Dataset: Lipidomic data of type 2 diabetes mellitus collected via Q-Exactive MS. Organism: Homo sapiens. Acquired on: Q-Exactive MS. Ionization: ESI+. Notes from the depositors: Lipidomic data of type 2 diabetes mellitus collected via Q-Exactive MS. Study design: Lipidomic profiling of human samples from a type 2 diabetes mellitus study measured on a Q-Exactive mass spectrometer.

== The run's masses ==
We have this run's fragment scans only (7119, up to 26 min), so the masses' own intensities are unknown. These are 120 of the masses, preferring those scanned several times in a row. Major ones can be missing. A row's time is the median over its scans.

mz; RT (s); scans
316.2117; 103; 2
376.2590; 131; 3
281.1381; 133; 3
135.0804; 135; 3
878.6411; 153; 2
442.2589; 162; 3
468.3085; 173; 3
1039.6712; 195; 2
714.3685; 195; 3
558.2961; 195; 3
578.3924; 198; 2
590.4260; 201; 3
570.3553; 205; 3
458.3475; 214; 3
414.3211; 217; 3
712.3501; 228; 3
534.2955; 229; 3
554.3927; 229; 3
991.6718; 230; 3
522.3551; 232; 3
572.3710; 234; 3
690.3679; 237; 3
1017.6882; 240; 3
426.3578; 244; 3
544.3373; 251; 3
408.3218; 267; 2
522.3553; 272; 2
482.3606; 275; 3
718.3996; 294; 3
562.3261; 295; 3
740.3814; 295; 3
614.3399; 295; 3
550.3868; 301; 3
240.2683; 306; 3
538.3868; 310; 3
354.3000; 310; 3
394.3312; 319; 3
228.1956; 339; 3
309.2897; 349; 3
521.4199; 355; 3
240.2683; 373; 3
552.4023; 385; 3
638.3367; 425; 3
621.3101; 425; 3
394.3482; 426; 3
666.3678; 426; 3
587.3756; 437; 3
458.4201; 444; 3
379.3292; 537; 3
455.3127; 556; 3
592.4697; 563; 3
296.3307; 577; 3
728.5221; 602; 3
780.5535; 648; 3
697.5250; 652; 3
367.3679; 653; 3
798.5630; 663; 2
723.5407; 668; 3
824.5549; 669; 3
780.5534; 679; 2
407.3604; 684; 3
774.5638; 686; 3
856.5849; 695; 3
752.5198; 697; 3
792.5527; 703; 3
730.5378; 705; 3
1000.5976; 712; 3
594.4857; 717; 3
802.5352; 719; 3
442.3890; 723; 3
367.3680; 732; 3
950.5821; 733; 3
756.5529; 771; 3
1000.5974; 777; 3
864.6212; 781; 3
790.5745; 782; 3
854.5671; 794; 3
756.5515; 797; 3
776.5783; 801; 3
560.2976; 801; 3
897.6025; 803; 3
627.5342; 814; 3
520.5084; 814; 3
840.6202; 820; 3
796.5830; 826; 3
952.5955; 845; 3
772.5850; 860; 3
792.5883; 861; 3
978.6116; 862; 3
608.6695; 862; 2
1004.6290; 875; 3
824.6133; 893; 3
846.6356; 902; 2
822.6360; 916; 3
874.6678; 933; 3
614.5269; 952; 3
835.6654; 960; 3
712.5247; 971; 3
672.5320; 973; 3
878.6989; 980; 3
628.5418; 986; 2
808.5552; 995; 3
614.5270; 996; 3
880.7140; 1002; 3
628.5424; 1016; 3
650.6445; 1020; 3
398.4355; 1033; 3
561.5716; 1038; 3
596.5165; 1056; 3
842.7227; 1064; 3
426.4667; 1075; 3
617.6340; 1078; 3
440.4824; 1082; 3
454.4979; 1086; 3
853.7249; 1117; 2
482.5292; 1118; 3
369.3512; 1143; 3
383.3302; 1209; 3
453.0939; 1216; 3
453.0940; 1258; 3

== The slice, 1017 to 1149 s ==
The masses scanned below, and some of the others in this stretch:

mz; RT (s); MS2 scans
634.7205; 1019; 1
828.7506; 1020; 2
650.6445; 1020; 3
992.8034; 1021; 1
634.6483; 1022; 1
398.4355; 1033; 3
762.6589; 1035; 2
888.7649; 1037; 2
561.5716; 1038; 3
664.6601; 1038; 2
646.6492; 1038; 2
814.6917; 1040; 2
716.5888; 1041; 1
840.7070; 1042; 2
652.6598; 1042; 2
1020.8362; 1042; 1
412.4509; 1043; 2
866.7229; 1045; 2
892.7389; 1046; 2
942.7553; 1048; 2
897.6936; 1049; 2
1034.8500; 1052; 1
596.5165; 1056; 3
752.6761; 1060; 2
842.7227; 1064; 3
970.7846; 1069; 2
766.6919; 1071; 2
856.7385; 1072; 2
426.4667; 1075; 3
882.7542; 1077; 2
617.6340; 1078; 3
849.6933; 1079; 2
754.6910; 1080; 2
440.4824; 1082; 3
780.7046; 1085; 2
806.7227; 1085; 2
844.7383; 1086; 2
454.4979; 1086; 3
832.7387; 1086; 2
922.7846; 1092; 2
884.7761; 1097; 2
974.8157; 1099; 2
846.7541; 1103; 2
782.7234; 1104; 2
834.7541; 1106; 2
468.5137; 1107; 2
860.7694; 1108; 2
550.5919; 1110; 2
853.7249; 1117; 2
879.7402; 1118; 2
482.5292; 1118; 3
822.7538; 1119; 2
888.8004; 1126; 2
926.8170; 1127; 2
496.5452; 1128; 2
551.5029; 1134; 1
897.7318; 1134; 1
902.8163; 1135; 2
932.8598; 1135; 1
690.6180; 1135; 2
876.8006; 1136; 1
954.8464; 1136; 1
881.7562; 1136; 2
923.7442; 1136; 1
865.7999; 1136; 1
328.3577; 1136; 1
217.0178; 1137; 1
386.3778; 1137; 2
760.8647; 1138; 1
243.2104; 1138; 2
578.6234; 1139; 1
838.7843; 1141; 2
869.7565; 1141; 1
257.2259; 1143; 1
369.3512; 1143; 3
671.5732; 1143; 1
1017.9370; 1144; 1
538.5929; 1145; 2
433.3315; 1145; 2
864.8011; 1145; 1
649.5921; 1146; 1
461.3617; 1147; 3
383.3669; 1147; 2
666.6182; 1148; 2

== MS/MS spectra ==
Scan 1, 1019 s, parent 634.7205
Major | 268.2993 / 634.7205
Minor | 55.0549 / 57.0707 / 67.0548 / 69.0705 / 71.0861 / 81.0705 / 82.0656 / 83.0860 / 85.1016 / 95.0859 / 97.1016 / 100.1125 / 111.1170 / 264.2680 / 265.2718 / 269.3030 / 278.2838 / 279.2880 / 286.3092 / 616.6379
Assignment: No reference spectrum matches. No confident formula. Low-mass fragments fit 97.1016 C7H13+, 95.0859 C7H11+, 85.1016 C6H13+, 83.0860 C6H11+, 81.0705 C6H9+, 71.0861 C5H11+, 69.0705 C5H9+, 67.0548 C5H7+.

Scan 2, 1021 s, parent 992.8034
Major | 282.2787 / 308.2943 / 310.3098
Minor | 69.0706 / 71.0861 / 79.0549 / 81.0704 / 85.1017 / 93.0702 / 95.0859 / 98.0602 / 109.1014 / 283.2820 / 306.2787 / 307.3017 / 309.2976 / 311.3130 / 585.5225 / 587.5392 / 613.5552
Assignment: Best ion formula, uncertain: C59H111NO8P+. This ion alone may not settle the call.

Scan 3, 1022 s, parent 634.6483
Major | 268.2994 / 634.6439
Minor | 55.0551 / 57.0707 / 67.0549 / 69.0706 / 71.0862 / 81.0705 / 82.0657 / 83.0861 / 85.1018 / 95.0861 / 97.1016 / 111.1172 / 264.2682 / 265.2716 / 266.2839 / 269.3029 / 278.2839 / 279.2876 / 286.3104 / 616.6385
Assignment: Ion formula C42H84NO2+; adduct and structure open.

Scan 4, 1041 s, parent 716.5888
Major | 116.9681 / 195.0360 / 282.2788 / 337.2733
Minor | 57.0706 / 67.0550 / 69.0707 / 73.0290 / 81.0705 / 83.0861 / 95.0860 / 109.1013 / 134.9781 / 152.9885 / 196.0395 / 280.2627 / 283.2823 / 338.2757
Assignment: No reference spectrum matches. No confident formula. Low-mass fragments fit 95.0860 C7H11+, 81.0705 C6H9+.

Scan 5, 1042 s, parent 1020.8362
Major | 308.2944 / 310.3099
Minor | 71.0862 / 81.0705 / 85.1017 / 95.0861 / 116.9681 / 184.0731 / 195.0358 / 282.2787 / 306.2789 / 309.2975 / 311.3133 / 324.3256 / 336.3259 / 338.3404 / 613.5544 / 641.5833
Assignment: Best ion formula, uncertain: C61H115NO8P+.

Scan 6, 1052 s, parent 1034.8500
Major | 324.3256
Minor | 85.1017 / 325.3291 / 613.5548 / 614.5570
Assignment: Best ion formula, uncertain: C62H117NO8P+.

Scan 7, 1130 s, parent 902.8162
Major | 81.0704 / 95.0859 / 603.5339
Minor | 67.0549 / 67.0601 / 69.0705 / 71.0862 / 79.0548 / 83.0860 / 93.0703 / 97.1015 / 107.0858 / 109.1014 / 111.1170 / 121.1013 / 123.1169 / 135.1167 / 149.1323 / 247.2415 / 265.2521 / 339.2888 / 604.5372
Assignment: Lipid: TG 54:3 (C57H104O6, [M+NH4]+). Sum composition; the individual chains are not resolved.
Fragment ions:
67.0549 = C5H7+
69.0705 = C5H9+
79.0548 = C6H7+
81.0704 = C6H9+
83.0860 = C6H11+
93.0703 = C7H9+
95.0859 = C7H11+
97.1015 = C7H13+
107.0858 = C8H11+
109.1014 = C8H13+
111.1170 = C8H15+
121.1013 = C9H13+
123.1169 = C9H15+
135.1167 = C10H15+
149.1323 = C11H17+

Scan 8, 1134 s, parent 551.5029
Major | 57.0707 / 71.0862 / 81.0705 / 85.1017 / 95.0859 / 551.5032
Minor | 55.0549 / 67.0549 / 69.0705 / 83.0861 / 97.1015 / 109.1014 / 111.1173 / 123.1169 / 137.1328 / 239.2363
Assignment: Best ion formula, uncertain: C35H67O4+.
Fragment ions:
55.0549 = C4H7+
57.0707 = C4H9+
67.0549 = C5H7+
69.0705 = C5H9+
71.0862 = C5H11+
81.0705 = C6H9+
83.0861 = C6H11+
85.1017 = C6H13+
95.0859 = C7H11+
97.1015 = C7H13+
109.1014 = C8H13+
111.1173 = C8H15+
123.1169 = C9H15+
137.1328 = C10H17+
551.5032 = C35H67O4+ precursor

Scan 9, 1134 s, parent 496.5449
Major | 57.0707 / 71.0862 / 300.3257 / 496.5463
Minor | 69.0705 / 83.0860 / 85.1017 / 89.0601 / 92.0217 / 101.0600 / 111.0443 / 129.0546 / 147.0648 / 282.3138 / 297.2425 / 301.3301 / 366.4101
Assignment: Ion formula C33H70NO+; adduct and structure open.

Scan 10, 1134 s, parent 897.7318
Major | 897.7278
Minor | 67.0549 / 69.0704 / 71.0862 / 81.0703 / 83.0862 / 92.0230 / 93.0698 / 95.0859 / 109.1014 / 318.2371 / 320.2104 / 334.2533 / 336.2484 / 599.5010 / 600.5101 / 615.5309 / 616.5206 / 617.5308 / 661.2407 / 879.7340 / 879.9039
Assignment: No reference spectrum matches. No confident formula. Low-mass fragments fit 109.1014 C8H13+, 95.0859 C7H11+, 93.0698 C7H9+, 83.0862 C6H11+, 81.0703 C6H9+, 71.0862 C5H11+, 69.0704 C5H9+, 67.0549 C5H7+.

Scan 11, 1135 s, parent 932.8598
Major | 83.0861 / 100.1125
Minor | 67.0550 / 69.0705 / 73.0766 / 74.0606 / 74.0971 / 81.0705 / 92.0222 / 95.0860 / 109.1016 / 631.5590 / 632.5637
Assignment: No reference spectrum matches. No confident formula. Low-mass fragments fit 100.1125 C6H14N+, 83.0861 C6H11+, 74.0971 C4H12N+.

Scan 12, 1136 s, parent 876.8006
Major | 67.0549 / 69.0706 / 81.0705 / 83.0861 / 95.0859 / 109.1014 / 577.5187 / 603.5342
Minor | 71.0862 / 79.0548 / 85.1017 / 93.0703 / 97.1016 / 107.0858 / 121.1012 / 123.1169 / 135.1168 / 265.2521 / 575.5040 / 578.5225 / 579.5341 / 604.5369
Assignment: triacylglycerol; TG 52:2; C55H102O6; [M+NH4]+.
Fragment ions:
67.0549 = C5H7+
69.0706 = C5H9+
71.0862 = C5H11+
79.0548 = C6H7+
81.0705 = C6H9+
83.0861 = C6H11+
85.1017 = C6H13+
93.0703 = C7H9+
95.0859 = C7H11+
97.1016 = C7H13+
107.0858 = C8H11+
109.1014 = C8H13+
121.1012 = C9H13+
123.1169 = C9H15+
135.1168 = C10H15+
575.5040 = C37H67O4+
577.5187 = C37H69O4+

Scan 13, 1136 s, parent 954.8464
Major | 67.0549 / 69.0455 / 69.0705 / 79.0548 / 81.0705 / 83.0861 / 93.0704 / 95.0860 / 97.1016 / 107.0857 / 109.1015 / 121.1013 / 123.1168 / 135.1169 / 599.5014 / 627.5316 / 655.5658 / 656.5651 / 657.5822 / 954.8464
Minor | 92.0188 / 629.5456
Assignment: Best ion formula, uncertain: C61H112NO6+. Confidence 0.81.
Fragment ions:
67.0549 = C5H7+
69.0705 = C5H9+
79.0548 = C6H7+
81.0705 = C6H9+
83.0861 = C6H11+
93.0704 = C7H9+
95.0860 = C7H11+
97.1016 = C7H13+
107.0857 = C8H11+
109.1015 = C8H13+
121.1013 = C9H13+
123.1168 = C9H15+
135.1169 = C10H15+
655.5658 = C43H75O4+
656.5651 = C42H74NO4+
657.5822 = C43H77O4+
954.8464 = C61H112NO6+ precursor

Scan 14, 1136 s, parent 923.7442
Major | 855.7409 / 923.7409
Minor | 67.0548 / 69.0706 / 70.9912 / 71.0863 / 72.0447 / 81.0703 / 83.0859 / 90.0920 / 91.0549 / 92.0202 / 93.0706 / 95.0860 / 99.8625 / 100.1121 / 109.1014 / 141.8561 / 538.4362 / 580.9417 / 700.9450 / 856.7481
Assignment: Elutes with scan 7, and together they fit one molecule, C57H104O6, as [M+NH4]+ there and [M+K]+ here. Without that clue: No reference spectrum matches. No confident formula. Low-mass fragments fit 109.1014 C8H13+, 100.1121 C6H14N+, 95.0860 C7H11+, 93.0706 C7H9+, 91.0549 C7H7+, 90.0920 C4H12NO+, 83.0859 C6H11+, 81.0703 C6H9+, 72.0447 C3H6NO+, 69.0706 C5H9+, 67.0548 C5H7+.

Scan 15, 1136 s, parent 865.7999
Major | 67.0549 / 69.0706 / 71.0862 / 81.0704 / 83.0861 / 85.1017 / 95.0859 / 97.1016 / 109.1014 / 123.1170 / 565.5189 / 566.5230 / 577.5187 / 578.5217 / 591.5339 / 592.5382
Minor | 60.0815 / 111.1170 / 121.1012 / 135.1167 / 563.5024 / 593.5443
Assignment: Best ion formula, uncertain: C53H105N2O6+. This ion alone may not settle the call. Confidence 0.68.
Fragment ions:
60.0815 = C3H10N+
67.0549 = C5H7+
69.0706 = C5H9+
71.0862 = C5H11+
81.0704 = C6H9+
83.0861 = C6H11+
85.1017 = C6H13+
95.0859 = C7H11+
97.1016 = C7H13+
109.1014 = C8H13+
111.1170 = C8H15+
121.1012 = C9H13+
123.1170 = C9H15+
135.1167 = C10H15+
563.5024 = C31H67N2O6+
565.5189 = C36H69O4+
577.5187 = C37H69O4+
591.5339 = C33H71N2O6+

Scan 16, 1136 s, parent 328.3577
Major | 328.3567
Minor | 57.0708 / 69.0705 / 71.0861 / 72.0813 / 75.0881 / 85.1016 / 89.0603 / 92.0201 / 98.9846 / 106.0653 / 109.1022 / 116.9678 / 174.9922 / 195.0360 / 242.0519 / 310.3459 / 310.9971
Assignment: Best ion formula, uncertain: C21H46NO+. Possibly formed in the source.

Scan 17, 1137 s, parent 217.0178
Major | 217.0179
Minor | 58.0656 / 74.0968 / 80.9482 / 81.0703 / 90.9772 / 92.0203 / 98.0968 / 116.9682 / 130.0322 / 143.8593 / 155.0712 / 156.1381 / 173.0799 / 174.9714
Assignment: Likely inorganic or metal-containing ion. A better scan would help confirm this. Confidence 0.78.

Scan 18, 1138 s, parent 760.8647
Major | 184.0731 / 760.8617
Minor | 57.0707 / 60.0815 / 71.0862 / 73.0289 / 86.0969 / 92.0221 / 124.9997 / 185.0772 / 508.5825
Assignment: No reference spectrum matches. No confident formula. Low-mass fragments fit 86.0969 C5H12N+, 71.0862 C5H11+.

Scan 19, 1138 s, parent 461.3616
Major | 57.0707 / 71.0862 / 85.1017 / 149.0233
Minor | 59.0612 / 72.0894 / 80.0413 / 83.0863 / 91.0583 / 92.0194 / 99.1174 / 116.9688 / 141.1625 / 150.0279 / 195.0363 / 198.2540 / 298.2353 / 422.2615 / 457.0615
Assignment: [M+H]+ of C29H48O4; a weak lead is CC(C)CCCCCCCCOC(=O)c1ccccc1C(=O)OCCCCCCCC(C)C or something close to it. Confidence 0.51.
Candidates for C29H48O4 [M+H]+, with the chance of each:
CC(C)CCCCCCCCOC(=O)c1ccccc1C(=O)OCCCCCCCC(C)C: 0.16
1-O-decyl 2-O-undecyl benzene-1,2-dicarboxylate, CCCCCCCCCCCOC(=O)c1ccccc1C(=O)OCCCCCCCCCC: 0.08
CC(C)CCCCCCCCCCOC(=O)c1ccccc1C(=O)OCCCCCC(C)C: 0.05
1-O-decyl 2-O-(9-methyldecyl) benzene-1,2-dicarboxylate, CCCCCCCCCCOC(=O)c1ccccc1C(=O)OCCCCCCCCC(C)C: 0.04
2-O-(8-methylnonyl) 1-O-undecyl benzene-1,2-dicarboxylate, CCCCCCCCCCCOC(=O)c1ccccc1C(=O)OCCCCCCCC(C)C: 0.03
not listed: 0.64
Fragment ions:
57.0707 = C4H9+
71.0862 = C5H11+
85.1017 = C6H13+
99.1174 = C7H15+
149.0233 = C8H5O3+

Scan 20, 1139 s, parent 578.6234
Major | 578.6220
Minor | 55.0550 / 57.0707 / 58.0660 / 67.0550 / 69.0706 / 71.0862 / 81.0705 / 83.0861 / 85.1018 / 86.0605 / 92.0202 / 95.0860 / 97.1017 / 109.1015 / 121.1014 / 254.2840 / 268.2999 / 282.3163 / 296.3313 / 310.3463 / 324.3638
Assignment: Best ion formula, uncertain: C39H80NO+. Confidence 0.81.
Fragment ions:
55.0550 = C4H7+
57.0707 = C4H9+
58.0660 = C3H8N+
67.0550 = C5H7+
69.0706 = C5H9+
71.0862 = C5H11+
81.0705 = C6H9+
83.0861 = C6H11+
85.1018 = C6H13+
86.0605 = C4H8NO+
95.0860 = C7H11+
97.1017 = C7H13+
109.1015 = C8H13+
121.1014 = C9H13+
254.2840 = C17H36N+
268.2999 = C18H38N+
282.3163 = C19H40N+
296.3313 = C20H42N+
324.3638 = C22H46N+
578.6220 = C39H80NO+ precursor

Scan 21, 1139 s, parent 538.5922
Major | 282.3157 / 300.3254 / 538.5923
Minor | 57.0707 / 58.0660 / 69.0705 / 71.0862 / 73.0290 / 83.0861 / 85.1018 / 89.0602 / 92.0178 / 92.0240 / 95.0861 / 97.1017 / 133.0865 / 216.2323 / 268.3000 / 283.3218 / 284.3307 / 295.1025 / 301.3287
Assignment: Ion C36H76NO+, likely [M]+ of C36H76NO; structure open. Confidence 0.82.
Candidates for C36H76NO [M]+, with the chance of each:
CCCCCCCCCCCCCCCCC[N+](C)(C)CC(O)CCCCCCCCCCCCCCC (in silico): 0.13
not listed: 0.87
Fragment ions:
57.0707 = C4H9+
58.0660 = C3H8N+
69.0705 = C5H9+
71.0862 = C5H11+
83.0861 = C6H11+
85.1018 = C6H13+
216.2323 = C13H30NO+
268.3000 = C18H38N+
282.3157 = C19H40N+
538.5923 = C36H76NO+ precursor

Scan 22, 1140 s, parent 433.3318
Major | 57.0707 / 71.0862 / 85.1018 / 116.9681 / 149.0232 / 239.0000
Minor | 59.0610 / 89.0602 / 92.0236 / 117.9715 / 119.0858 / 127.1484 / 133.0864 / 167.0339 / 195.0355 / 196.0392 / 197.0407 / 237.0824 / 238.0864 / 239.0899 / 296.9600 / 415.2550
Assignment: Ion C27H45O4+, likely [M+H]+ of C27H44O4; structure open. Confidence 0.88.
Candidates for C27H44O4 [M+H]+, with the chance of each:
CC(C)CCCCCCCOC(=O)c1ccccc1C(=O)OCCCCCCC(C)C: 0.14
2-O-decyl 1-O-nonyl benzene-1,2-dicarboxylate, CCCCCCCCCCOC(=O)c1ccccc1C(=O)OCCCCCCCCC: 0.09
not listed: 0.77
Fragment ions:
57.0707 = C4H9+
71.0862 = C5H11+
85.1018 = C6H13+
149.0232 = C8H5O3+

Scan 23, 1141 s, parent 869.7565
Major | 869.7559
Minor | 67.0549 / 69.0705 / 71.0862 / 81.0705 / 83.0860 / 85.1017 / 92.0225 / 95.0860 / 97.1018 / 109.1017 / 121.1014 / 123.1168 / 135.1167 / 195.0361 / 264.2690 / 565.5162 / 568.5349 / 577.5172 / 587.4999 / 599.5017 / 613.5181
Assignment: Ion C54H102NaO6+, likely [M+Na]+ of C54H102O6; structure open. Confidence 0.76. Class: Glycerolipids.
Fragment ions:
67.0549 = C5H7+
69.0705 = C5H9+
71.0862 = C5H11+
81.0705 = C6H9+
83.0860 = C6H11+
85.1017 = C6H13+
95.0860 = C7H11+
97.1018 = C7H13+
109.1017 = C8H13+
121.1014 = C9H13+
123.1168 = C9H15+
135.1167 = C10H15+
577.5172 = C35H70NaO4+
599.5017 = C37H68NaO4+
613.5181 = C38H70NaO4+
869.7559 = C54H102NaO6+ precursor

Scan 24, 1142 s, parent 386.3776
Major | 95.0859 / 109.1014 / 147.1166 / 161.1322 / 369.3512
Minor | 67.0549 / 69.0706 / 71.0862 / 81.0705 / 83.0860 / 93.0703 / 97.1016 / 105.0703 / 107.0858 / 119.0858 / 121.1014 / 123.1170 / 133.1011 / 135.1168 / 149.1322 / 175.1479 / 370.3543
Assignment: Ion formula C27H48N+; adduct and structure open. Confidence 1.00.
Fragment ions:
67.0549 = C5H7+
69.0706 = C5H9+
71.0862 = C5H11+
81.0705 = C6H9+
83.0860 = C6H11+
93.0703 = C7H9+
95.0859 = C7H11+
97.1016 = C7H13+
105.0703 = C8H9+
107.0858 = C8H11+
109.1014 = C8H13+
119.0858 = C9H11+
121.1014 = C9H13+
123.1170 = C9H15+
133.1011 = C10H13+
135.1168 = C10H15+
147.1166 = C11H15+
149.1322 = C11H17+
161.1322 = C12H17+
175.1479 = C13H19+

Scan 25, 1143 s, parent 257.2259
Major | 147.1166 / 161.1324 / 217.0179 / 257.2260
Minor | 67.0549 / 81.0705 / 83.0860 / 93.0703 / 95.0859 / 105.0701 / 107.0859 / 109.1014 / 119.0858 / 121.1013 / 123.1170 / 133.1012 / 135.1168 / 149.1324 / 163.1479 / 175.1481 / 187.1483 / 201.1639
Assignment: Ion formula C19H29+; adduct and structure open. Confidence 1.00. Class: Steroids and steroid derivatives.
Candidates, with the chance of each:
Androstane-3,17-diol, CC12CCC3C(CCC4CC(O)CCC43C)C1CCC2O as [M+H-2H2O]+: 0.17
CC12CCCC1C1CC=C3CC(O)CCC3(C)C1CC2 as [M+H-H2O]+: 0.09
CC12CCCC=C1CCC1C2CCC2(C)C(O)CCC12 as [M+H-H2O]+: 0.09
not listed: 0.65
Fragment ions:
67.0549 = C5H7+ loss of C14H22
81.0705 = C6H9+ loss of C13H20
83.0860 = C6H11+ loss of C13H18
93.0703 = C7H9+ loss of C12H20
95.0859 = C7H11+ loss of C12H18
105.0701 = C8H9+ loss of C11H20
107.0859 = C8H11+ loss of C11H18
109.1014 = C8H13+ loss of C11H16
119.0858 = C9H11+ loss of C10H18
121.1013 = C9H13+ loss of C10H16
123.1170 = C9H15+ loss of C10H14
133.1012 = C10H13+ loss of C9H16
135.1168 = C10H15+ loss of C9H14
147.1166 = C11H15+ loss of C8H14
149.1324 = C11H17+ loss of C8H12
161.1324 = C12H17+ loss of C7H12
163.1479 = C12H19+ loss of C7H10
175.1481 = C13H19+ loss of C6H10
187.1483 = C14H19+ loss of C5H10
201.1639 = C15H21+ loss of C4H8
257.2260 = C19H29+ precursor

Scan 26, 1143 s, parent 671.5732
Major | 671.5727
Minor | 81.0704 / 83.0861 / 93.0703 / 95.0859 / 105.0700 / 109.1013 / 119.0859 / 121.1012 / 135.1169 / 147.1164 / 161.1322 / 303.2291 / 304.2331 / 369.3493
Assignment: Ion formula C45H76NaO2+; adduct and structure open. Confidence 0.99.
Fragment ions:
81.0704 = C6H9+
83.0861 = C6H11+
93.0703 = C7H9+
95.0859 = C7H11+
105.0700 = C8H9+
109.1013 = C8H13+
119.0859 = C9H11+
121.1012 = C9H13+
135.1169 = C10H15+
147.1164 = C11H15+
161.1322 = C12H17+
671.5727 = C45H76NaO2+ precursor

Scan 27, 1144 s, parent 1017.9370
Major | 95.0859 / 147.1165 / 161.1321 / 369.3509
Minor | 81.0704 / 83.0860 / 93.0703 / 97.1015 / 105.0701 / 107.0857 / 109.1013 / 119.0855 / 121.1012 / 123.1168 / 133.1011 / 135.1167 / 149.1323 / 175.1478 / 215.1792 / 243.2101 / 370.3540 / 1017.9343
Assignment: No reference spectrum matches. No confident formula. Low-mass fragments fit 135.1167 C10H15+, 133.1011 C10H13+, 123.1168 C9H15+, 121.1012 C9H13+, 119.0855 C9H11+, 109.1013 C8H13+, 107.0857 C8H11+, 105.0701 C8H9+, 97.1015 C7H13+, 95.0859 C7H11+, 93.0703 C7H9+, 83.0860 C6H11+, 81.0704 C6H9+.

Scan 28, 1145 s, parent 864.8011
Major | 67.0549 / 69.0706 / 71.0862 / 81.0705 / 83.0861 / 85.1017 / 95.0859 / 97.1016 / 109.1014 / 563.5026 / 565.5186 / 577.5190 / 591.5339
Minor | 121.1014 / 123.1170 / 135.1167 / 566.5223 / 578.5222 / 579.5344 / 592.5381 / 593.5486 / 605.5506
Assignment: Appears at about the same time as scan 23, and together they fit one molecule, C54H102O6, as [M+Na]+ there and [M+NH4]+ here. triacylglycerol; TG 51:1; C54H102O6; [M+NH4]+. Sum composition; the individual chains are not resolved.
Fragment ions:
67.0549 = C5H7+
69.0706 = C5H9+
71.0862 = C5H11+
81.0705 = C6H9+
83.0861 = C6H11+
85.1017 = C6H13+
95.0859 = C7H11+
97.1016 = C7H13+
109.1014 = C8H13+
121.1014 = C9H13+
123.1170 = C9H15+
135.1167 = C10H15+
565.5186 = C36H69O4+
577.5190 = C37H69O4+
579.5344 = C37H71O4+
605.5506 = C39H73O4+

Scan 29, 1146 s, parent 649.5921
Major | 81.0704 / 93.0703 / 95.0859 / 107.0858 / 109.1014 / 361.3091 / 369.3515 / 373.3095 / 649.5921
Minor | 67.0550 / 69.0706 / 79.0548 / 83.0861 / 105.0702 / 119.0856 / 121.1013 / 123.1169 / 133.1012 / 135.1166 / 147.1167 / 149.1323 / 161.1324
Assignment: A weak lead: CE 18:2, C45H76O2, [M+H]+. Confidence 0.54.
Fragment ions:
67.0550 = C5H7+
69.0706 = C5H9+
79.0548 = C6H7+
81.0704 = C6H9+
83.0861 = C6H11+
93.0703 = C7H9+
95.0859 = C7H11+
105.0702 = C8H9+
107.0858 = C8H11+
109.1014 = C8H13+
119.0856 = C9H11+
121.1013 = C9H13+
123.1169 = C9H15+
133.1012 = C10H13+
135.1166 = C10H15+
147.1167 = C11H15+
149.1323 = C11H17+
161.1324 = C12H17+
369.3515 = C27H45+
649.5921 = C45H77O2+ precursor

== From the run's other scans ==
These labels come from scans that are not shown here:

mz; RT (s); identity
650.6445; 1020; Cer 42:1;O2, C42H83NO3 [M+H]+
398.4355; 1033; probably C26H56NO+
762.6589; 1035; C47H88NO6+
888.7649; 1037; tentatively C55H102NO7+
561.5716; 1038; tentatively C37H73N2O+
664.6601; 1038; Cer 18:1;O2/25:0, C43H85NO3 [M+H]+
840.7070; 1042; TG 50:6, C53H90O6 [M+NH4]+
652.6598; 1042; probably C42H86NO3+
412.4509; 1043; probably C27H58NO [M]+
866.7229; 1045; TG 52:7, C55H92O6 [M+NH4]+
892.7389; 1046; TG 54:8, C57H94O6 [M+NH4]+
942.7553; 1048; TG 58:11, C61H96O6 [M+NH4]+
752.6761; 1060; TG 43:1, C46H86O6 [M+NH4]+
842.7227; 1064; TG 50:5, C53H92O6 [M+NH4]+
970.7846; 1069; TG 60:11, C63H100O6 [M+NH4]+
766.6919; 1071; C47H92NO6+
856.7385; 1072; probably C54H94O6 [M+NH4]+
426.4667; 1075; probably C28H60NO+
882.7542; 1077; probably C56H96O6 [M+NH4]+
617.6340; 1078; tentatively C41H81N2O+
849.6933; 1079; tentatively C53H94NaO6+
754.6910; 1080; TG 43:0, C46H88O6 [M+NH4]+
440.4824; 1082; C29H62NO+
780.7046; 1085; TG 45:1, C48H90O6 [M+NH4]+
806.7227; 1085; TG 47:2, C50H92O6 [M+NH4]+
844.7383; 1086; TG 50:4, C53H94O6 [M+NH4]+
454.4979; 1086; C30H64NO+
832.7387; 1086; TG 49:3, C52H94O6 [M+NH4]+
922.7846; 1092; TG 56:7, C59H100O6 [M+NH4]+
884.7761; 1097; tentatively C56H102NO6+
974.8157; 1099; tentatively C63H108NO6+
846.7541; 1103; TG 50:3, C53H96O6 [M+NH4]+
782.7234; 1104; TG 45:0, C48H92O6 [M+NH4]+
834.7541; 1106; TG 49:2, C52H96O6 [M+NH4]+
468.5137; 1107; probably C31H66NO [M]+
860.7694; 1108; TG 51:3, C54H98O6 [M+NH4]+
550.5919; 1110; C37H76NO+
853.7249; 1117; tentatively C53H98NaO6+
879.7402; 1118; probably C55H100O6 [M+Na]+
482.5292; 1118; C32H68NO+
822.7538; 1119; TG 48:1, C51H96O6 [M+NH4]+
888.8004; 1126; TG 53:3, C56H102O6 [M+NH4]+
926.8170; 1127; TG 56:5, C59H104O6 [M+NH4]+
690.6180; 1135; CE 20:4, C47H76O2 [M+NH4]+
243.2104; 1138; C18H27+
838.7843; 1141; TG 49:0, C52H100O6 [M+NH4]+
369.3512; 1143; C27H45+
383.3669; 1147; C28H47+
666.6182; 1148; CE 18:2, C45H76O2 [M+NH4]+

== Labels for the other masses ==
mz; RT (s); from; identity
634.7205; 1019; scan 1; not assigned
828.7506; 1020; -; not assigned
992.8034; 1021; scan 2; tentatively C59H111NO8P+
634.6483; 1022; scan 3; probably C42H84NO2+
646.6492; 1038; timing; probably [M+H-H2O]+ of the molecule that gives 664.6601 (Cer 18:1;O2/25:0)
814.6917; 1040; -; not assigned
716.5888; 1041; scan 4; not assigned
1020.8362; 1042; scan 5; tentatively C61H115NO8P+
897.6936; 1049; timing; probably [M+Na]+ of the molecule that gives 892.7389 (TG 54:8)
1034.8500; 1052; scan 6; tentatively C62H117NO8P+
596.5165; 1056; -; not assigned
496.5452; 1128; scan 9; probably C33H70NO+
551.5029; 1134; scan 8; tentatively C35H67O4+
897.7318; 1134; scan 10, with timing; probably [M+K]+ of the molecule that gives 876.8006 (TG 52:2)
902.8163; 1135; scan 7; TG 54:3, C57H104O6 [M+NH4]+
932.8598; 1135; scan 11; not assigned
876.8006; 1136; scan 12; TG 52:2, C55H102O6 [M+NH4]+
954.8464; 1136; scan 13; tentatively C61H112NO6+
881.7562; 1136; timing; probably [M+Na]+ of the molecule that gives 876.8006 (TG 52:2)
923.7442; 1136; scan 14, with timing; probably [M+K]+ of the molecule that gives 902.8163 (TG 54:3)
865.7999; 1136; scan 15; tentatively C53H105N2O6+
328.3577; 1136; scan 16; tentatively C21H46NO+
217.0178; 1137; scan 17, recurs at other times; probably an inorganic or metal-containing ion (perhaps background, or a peak's tail)
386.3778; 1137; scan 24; C27H48N+
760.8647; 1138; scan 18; not assigned
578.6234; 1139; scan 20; tentatively C39H80NO+
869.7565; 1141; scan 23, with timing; probably [M+Na]+ of the molecule that gives 864.8011 (TG 51:1)
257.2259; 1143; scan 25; C19H29+
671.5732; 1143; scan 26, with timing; probably [M+Na]+ of the molecule that gives 666.6182 (CE 18:2)
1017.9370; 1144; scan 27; not assigned
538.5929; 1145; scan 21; probably C36H76NO [M]+
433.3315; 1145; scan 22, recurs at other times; probably C27H44O4 [M+H]+ (perhaps background, or a peak's tail)
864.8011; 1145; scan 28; TG 51:1, C54H102O6 [M+NH4]+
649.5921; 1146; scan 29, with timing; probably [M+H]+ of the molecule that gives 666.6182 (CE 18:2)
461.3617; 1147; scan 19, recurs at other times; tentatively CC(C)CCCCCCCCOC(=O)c1ccccc1C(=O)OCCCCCCCC(C)C or an isomer, C29H48O4 [M+H]+, usually a lab contaminant (perhaps background, or a peak's tail)

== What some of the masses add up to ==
- At 1038 s, 2 masses probably come from one molecule, Cer 18:1;O2/25:0 (C43H85NO3): 664.6601 [M+H]+ and 646.6492 [M+H-H2O]+.
- At 1046 s, 2 masses probably come from one molecule, TG 54:8 (C57H94O6): 892.7389 [M+NH4]+ and 897.6936 [M+Na]+.
- At 1135 s, 2 masses probably come from one molecule, TG 54:3 (C57H104O6): 902.8163 [M+NH4]+ and 923.7442 [M+K]+.
- At 1136 s, 3 masses probably come from one molecule, TG 52:2 (C55H102O6): 876.8006 [M+NH4]+, 881.7562 [M+Na]+ and 897.7318 [M+K]+.
- At 1145 s, 2 masses probably come from one molecule, TG 51:1 (C54H102O6): 864.8011 [M+NH4]+ and 869.7565 [M+Na]+.
- At 1148 s, 3 masses probably come from one molecule, CE 18:2 (C45H76O2): 666.6182 [M+NH4]+, 649.5921 [M+H]+ and 671.5732 [M+Na]+.